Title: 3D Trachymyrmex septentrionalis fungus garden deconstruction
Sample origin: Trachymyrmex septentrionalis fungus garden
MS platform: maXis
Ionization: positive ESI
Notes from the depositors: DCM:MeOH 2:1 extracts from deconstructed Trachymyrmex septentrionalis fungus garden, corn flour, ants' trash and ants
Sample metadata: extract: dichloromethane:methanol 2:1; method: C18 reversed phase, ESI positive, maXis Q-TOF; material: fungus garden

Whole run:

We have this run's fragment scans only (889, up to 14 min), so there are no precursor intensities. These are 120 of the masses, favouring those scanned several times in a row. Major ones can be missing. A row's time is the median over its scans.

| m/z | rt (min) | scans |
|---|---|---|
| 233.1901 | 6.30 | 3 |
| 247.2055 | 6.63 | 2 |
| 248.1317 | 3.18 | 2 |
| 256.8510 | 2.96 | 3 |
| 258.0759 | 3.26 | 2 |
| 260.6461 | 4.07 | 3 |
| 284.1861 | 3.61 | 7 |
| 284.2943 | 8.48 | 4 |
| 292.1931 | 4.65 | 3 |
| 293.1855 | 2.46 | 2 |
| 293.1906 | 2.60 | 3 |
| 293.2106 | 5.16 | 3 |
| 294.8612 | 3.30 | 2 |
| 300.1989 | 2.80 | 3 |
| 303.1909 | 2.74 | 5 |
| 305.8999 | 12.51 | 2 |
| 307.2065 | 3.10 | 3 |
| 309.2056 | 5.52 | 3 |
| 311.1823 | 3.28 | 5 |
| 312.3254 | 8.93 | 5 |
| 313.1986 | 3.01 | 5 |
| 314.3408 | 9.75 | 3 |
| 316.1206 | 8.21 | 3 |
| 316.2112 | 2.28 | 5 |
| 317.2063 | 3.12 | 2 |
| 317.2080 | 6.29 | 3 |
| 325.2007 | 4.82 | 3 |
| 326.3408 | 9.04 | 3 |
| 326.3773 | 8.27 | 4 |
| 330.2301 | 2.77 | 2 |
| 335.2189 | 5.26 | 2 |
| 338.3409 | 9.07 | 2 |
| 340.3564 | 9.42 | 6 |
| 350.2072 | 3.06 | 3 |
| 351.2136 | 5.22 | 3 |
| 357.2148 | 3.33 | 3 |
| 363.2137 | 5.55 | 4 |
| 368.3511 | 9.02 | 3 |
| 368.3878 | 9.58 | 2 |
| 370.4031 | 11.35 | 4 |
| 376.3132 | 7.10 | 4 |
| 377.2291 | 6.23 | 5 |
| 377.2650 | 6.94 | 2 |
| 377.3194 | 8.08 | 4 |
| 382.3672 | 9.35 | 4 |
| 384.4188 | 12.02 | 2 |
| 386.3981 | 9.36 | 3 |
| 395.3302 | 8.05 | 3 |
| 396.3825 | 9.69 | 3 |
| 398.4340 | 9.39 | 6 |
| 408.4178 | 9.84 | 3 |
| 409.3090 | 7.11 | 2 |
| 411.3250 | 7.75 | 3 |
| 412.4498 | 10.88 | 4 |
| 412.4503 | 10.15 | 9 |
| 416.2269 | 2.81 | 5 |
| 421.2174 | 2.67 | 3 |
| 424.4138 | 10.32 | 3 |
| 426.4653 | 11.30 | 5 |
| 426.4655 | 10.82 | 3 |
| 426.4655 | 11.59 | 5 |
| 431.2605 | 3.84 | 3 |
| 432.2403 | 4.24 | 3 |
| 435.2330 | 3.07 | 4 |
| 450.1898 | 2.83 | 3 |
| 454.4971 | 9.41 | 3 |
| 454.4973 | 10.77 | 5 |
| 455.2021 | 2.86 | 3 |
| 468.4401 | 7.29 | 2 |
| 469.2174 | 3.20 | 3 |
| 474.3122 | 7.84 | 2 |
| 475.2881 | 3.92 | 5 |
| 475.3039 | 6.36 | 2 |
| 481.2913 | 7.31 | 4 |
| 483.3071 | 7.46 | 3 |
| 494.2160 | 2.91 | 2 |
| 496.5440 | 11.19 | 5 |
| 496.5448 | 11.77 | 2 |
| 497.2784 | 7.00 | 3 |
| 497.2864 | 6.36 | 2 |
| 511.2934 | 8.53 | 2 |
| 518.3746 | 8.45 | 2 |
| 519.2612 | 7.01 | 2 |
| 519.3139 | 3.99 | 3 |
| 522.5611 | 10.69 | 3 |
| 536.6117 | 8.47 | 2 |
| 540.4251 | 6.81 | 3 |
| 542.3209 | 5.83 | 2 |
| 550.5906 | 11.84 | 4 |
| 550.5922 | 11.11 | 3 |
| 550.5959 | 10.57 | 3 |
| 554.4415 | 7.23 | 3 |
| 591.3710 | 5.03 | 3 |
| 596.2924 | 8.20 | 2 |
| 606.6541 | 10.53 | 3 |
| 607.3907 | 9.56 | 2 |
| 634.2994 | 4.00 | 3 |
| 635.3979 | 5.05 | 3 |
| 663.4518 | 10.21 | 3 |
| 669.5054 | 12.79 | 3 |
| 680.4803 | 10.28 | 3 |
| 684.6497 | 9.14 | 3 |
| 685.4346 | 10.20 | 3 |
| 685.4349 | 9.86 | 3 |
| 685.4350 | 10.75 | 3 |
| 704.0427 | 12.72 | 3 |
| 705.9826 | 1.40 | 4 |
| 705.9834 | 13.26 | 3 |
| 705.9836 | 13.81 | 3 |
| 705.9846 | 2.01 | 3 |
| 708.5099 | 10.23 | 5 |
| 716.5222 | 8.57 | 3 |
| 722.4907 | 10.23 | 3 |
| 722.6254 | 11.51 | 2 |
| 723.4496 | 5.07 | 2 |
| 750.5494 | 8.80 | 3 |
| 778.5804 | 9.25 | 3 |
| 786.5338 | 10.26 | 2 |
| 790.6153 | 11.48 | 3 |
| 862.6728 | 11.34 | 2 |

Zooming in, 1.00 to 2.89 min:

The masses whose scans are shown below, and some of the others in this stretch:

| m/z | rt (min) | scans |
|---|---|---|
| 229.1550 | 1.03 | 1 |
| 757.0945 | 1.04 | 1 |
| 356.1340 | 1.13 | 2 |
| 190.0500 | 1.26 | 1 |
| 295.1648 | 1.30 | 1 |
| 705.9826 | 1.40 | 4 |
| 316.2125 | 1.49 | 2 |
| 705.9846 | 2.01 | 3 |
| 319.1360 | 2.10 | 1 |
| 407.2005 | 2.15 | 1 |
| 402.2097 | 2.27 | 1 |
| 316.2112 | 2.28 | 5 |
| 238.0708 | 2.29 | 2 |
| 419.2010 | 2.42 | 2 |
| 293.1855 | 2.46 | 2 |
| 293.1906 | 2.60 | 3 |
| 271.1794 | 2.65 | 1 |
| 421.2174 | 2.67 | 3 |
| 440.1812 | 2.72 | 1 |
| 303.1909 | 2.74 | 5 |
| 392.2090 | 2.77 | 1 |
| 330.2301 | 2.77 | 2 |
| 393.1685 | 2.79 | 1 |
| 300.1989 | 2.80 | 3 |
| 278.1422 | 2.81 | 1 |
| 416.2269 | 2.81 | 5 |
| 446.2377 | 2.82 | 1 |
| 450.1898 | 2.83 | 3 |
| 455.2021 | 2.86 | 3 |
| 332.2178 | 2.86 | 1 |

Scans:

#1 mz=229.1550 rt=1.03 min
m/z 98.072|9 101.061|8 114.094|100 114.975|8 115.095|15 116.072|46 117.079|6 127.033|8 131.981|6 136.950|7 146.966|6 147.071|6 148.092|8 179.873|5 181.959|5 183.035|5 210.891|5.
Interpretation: Composition C11H21N2O3+; not identified further. This scan alone may not settle the call. Some main peaks are unassigned, so the spectrum may be mixed.

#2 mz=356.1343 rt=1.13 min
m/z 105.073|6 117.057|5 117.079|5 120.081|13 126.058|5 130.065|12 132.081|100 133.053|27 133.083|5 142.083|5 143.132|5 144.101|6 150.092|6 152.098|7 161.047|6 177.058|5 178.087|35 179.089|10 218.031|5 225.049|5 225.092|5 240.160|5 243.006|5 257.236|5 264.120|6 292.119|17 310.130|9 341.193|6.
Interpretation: Ranked ion formulas (unconfirmed): C17H26NO3S2+, score 0.42. Neutral losses: CH2O2 + H2O to 292.119. Low-mass fragments fit 132.081 C9H10N+, 130.065 C9H8N+, 120.081 C8H10N+.

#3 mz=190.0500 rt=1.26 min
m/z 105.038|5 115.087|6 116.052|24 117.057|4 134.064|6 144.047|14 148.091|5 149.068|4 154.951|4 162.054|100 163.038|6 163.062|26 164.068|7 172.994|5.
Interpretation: Composition C10H8NO3+; not identified further. This scan alone may not settle the call.

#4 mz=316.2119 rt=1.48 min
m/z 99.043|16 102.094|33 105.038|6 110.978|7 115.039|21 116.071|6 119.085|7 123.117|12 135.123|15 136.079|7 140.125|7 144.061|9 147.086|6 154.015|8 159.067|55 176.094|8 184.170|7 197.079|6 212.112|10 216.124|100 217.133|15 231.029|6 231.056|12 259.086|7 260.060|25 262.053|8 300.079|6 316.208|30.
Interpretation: Ion C16H30NO5+, likely [M+H]+ of C16H29NO5; structure open. This scan alone may not settle the call. Confidence 0.74.
Peaks:
- 115.039 = C5H7O3+
- 116.071 = C5H10NO2+
- 123.117 = C9H15+
- 159.067 = C7H11O4+
- 184.170 = C11H22NO+
- 216.124 = C10H18NO4+
Structure candidates for C16H29NO5 [M+H]+, most likely first:
- COC(=O)CCC(=O)OCCN1C(C)(C)CC(O)CC1(C)C, p=15%
- C=C(CC(=O)OC)OOCCN1C(C)(C)CC(O)CC1(C)C, p=7%
- something else, p=78%

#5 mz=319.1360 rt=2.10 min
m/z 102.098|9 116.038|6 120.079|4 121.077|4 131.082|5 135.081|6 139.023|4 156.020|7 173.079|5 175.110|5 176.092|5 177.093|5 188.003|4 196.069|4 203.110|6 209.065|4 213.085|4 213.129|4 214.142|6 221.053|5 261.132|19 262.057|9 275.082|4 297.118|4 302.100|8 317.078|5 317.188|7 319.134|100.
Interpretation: Neutral losses: C6H10O4 to 173.079. Low-mass fragments fit 131.082 C5H11N2O2+.

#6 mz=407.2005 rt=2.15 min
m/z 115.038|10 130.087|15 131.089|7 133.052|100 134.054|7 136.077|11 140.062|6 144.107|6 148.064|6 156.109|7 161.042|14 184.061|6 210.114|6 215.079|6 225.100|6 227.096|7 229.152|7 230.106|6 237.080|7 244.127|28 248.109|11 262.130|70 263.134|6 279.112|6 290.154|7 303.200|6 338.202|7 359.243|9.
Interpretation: Low-mass fragments fit 136.077 C8H10NO+, 130.087 C6H12NO2+.

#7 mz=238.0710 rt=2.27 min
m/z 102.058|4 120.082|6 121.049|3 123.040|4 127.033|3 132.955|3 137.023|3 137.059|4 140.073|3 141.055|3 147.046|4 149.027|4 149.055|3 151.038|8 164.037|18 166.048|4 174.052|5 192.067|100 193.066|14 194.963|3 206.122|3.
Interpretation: Ion C11H12NO5+, likely [M+H]+ of C11H11NO5; structure open. This scan alone may not settle the call. Confidence 0.90.
Peaks:
- 192.067 = C10H10NO3+ (loss of CH2O2)

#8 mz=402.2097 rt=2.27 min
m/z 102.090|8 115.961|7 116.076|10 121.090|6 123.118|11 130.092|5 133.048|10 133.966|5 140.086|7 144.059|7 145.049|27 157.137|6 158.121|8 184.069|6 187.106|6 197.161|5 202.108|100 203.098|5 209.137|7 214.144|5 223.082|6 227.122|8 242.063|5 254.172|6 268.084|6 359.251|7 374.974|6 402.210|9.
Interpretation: Ion C19H32NO8+, likely [M+H]+ of C19H31NO8; structure open. This scan alone may not settle the call. Confidence 0.84.
Peaks:
- 123.118 = C9H15+
- 202.108 = C9H16NO4+
- 214.144 = C11H20NO3+
- 223.082 = C8H15O7+
- 402.210 = C19H32NO8+ precursor
Structure candidates for C19H31NO8 [M+H]+, most likely first:
- CC1(C)CC(OC(=O)CCC(=O)O)CC(C)(C)N1CCOC(=O)CCC(=O)O (in silico), p=18%
- something else, p=82%

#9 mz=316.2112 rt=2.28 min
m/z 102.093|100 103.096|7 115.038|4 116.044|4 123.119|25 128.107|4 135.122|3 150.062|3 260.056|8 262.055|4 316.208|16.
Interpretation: Composition C16H30NO5+; not identified further. This scan alone may not settle the call. Some main peaks are unassigned, so the spectrum may be mixed.

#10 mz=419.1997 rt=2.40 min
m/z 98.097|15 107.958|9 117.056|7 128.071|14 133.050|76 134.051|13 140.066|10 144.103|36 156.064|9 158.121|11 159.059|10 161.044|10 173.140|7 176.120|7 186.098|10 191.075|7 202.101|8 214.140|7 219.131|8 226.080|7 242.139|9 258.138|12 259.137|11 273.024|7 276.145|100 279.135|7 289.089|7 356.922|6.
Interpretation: Low-mass fragments fit 144.103 C7H14NO2+, 98.097 C6H12N+.

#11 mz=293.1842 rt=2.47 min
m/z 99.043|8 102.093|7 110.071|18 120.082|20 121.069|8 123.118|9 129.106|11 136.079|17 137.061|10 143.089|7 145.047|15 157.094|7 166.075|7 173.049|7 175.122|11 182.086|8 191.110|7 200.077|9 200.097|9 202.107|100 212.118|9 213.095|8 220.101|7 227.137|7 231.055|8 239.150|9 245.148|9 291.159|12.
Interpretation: Best ion formula, uncertain: C16H25N2O3+. This scan alone may not settle the call. Some main peaks are unassigned, so the spectrum may be mixed.

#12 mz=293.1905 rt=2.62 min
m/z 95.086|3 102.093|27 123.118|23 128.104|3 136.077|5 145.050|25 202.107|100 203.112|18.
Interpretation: Low-mass fragments fit 123.118 C9H15+.

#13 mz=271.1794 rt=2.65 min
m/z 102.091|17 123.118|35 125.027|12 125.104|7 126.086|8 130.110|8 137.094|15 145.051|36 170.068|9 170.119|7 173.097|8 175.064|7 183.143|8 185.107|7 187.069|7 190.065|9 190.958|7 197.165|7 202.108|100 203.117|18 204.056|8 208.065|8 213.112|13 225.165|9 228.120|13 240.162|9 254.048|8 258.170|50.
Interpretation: Neutral losses: C5H8 to 203.117. Low-mass fragments fit 170.119 C9H16NO2+, 123.118 C9H15+.

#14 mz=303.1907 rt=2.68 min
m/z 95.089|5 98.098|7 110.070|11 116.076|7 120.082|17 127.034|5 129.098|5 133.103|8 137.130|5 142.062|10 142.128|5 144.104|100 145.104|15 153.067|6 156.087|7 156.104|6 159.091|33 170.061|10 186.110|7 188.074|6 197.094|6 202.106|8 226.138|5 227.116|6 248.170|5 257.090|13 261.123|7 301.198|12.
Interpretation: Best ion formula, uncertain: C14H27N2O5+. This scan alone may not settle the call. Some main peaks are unassigned, so the spectrum may be mixed.

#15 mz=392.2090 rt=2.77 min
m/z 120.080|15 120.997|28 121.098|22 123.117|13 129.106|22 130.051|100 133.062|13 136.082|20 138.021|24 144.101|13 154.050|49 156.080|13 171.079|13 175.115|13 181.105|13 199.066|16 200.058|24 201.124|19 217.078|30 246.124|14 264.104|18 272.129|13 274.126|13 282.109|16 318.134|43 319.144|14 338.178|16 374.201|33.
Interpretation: Neutral losses: H2O to 374.201, 3 H2O to 338.178. Low-mass fragments fit 130.051 C5H8NO3+, 121.098 C4H13N2O2+.

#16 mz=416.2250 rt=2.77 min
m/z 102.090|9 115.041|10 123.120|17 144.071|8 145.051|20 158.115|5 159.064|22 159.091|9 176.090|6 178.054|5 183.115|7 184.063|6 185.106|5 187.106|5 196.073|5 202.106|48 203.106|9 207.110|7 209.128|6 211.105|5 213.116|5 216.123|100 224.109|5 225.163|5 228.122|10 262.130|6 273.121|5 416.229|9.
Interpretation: Ion C20H34NO8+, likely [M+H]+ of C20H33NO8; structure open. This scan alone may not settle the call. Confidence 0.86.
Peaks:
- 145.051 = C6H9O4+
- 203.106 = C13H15O2+
- 216.123 = C10H18NO4+
- 224.109 = C15H14NO+
- 262.130 = C11H20NO6+
- 416.229 = C20H34NO8+ precursor
Structure candidates for C20H33NO8 [M+H]+, most likely first:
- COC(=O)CCC(=O)OCCN1C(C)(C)CC(OC(=O)CCC(=O)O)CC1(C)C (in silico), p=14%
- something else, p=86%

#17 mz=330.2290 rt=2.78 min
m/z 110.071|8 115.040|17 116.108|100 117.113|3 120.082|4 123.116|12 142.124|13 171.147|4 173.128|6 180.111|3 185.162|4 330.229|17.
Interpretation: Ion C17H32NO5+, likely [M+H]+ of C17H31NO5; structure open. This scan alone may not settle the call. Confidence 0.72.
Peaks:
- 115.040 = C5H7O3+
- 116.108 = C6H14NO+
- 142.124 = C8H16NO+
- 330.229 = C17H32NO5+ precursor

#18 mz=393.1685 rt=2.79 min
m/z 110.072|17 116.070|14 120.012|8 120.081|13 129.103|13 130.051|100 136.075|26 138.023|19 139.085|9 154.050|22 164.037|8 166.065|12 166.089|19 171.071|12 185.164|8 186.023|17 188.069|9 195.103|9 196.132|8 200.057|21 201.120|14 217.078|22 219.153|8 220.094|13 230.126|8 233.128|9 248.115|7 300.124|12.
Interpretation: Ion C16H29N2O7S+, likely [M+H]+ of C16H28N2O7S; structure open. This scan alone may not settle the call. Confidence 0.81.
Peaks:
- 116.070 = C5H10NO2+
- 120.012 = C3H6NO2S+
- 120.081 = C8H10N+
- 129.103 = C6H13N2O+
- 130.051 = C5H8NO3+
- 138.023 = C3H8NO3S+
- 154.050 = C7H8NO3+
- 166.065 = C12H8N+
- 185.164 = C10H21N2O+
- 186.023 = C7H8NO3S+
- 195.103 = C11H15O3+
- 200.057 = C8H10NO5+
- 219.153 = C10H23N2OS+
- 233.128 = C13H17N2O2+
- 248.115 = C10H18NO6+

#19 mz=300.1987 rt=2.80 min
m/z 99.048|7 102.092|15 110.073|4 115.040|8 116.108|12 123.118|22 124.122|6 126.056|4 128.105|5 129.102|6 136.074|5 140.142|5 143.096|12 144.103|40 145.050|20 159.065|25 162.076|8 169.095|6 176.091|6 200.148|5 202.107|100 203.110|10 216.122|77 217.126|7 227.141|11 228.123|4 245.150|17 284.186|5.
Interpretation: Low-mass fragments fit 144.103 C7H14NO2+, 116.108 C6H14NO+.

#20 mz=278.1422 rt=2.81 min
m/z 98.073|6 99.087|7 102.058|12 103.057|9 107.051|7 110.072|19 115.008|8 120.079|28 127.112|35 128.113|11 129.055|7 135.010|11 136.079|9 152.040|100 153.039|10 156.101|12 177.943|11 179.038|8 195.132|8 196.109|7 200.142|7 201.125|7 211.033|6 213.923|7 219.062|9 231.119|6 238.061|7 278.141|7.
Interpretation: Composition C12H24NO4S+; not identified further. This scan alone may not settle the call. Some main peaks are unassigned, so the spectrum may be mixed.

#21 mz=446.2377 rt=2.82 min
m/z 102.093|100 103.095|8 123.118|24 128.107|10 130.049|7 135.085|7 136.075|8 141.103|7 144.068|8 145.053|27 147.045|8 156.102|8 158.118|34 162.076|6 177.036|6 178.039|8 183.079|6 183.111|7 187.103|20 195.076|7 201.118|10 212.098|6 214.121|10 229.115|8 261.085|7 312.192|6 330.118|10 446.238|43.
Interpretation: Low-mass fragments fit 141.103 C7H13N2O+, 123.118 C9H15+.

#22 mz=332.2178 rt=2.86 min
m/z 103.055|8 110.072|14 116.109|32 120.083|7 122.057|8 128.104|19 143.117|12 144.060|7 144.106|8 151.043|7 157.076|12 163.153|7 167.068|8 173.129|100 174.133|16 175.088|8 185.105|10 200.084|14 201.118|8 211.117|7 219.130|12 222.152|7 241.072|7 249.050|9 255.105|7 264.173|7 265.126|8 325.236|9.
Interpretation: Best ion formula, uncertain: C15H30N3O5+. Confidence 0.60.
Peaks:
- 103.055 = C8H7+
- 110.072 = C5H8N3+
- 157.076 = C10H9N2+
- 167.068 = C4H11N2O5+
- 173.129 = C8H17N2O2+
- 175.088 = C10H11N2O+
Structure candidates for C15H29N3O5 [M+H]+, most likely first:
- Thr-Val-Leu, CC(C)CC(NC(=O)C(NC(=O)C(N)C(C)O)C(C)C)C(=O)O, p=14%
- Ser-Leu-Leu, CC(C)CC(NC(=O)C(CC(C)C)NC(=O)C(N)CO)C(=O)O, p=5%
- Ser-Ile-Ile, CCC(C)C(NC(=O)C(NC(=O)C(N)CO)C(C)CC)C(=O)O, p=4%
- Ser-Leu-Ile, CCC(C)C(NC(=O)C(CC(C)C)NC(=O)C(N)CO)C(=O)O, p=3%
- something else, p=74%

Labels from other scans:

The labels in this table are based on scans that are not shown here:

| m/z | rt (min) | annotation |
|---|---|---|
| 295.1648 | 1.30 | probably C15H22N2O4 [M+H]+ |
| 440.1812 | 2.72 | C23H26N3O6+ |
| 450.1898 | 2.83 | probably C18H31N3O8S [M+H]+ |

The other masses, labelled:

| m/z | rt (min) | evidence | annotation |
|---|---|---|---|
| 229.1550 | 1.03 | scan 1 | probably C11H21N2O3+ (the spectrum may be mixed) |
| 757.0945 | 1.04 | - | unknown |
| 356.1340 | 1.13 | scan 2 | unknown |
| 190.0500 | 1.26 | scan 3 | probably C10H8NO3+ |
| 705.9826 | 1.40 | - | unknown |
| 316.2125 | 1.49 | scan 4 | probably C16H29NO5 [M+H]+ |
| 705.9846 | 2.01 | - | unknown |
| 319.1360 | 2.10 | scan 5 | unknown |
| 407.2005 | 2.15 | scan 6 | unknown |
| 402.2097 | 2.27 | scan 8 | probably C19H31NO8 [M+H]+ |
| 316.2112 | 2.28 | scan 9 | probably C16H30NO5+ (the spectrum may be mixed) |
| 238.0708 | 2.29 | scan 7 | probably C11H11NO5 [M+H]+ |
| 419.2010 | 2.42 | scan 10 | unknown |
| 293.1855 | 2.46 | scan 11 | tentatively C16H25N2O3+ (the spectrum may be mixed) |
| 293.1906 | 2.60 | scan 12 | unknown |
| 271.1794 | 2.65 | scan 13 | unknown |
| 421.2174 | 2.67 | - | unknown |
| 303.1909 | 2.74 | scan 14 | tentatively C14H27N2O5+ (the spectrum may be mixed) |
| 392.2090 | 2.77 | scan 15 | unknown |
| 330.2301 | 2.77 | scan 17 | probably C17H31NO5 [M+H]+ |
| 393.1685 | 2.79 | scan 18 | probably C16H28N2O7S [M+H]+ |
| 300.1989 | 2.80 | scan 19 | unknown |
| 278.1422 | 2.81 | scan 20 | probably C12H24NO4S+ (the spectrum may be mixed) |
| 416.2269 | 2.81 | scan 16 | probably C20H33NO8 [M+H]+ |
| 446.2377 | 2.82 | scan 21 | unknown |
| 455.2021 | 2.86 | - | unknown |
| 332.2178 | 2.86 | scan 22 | tentatively C15H30N3O5+ |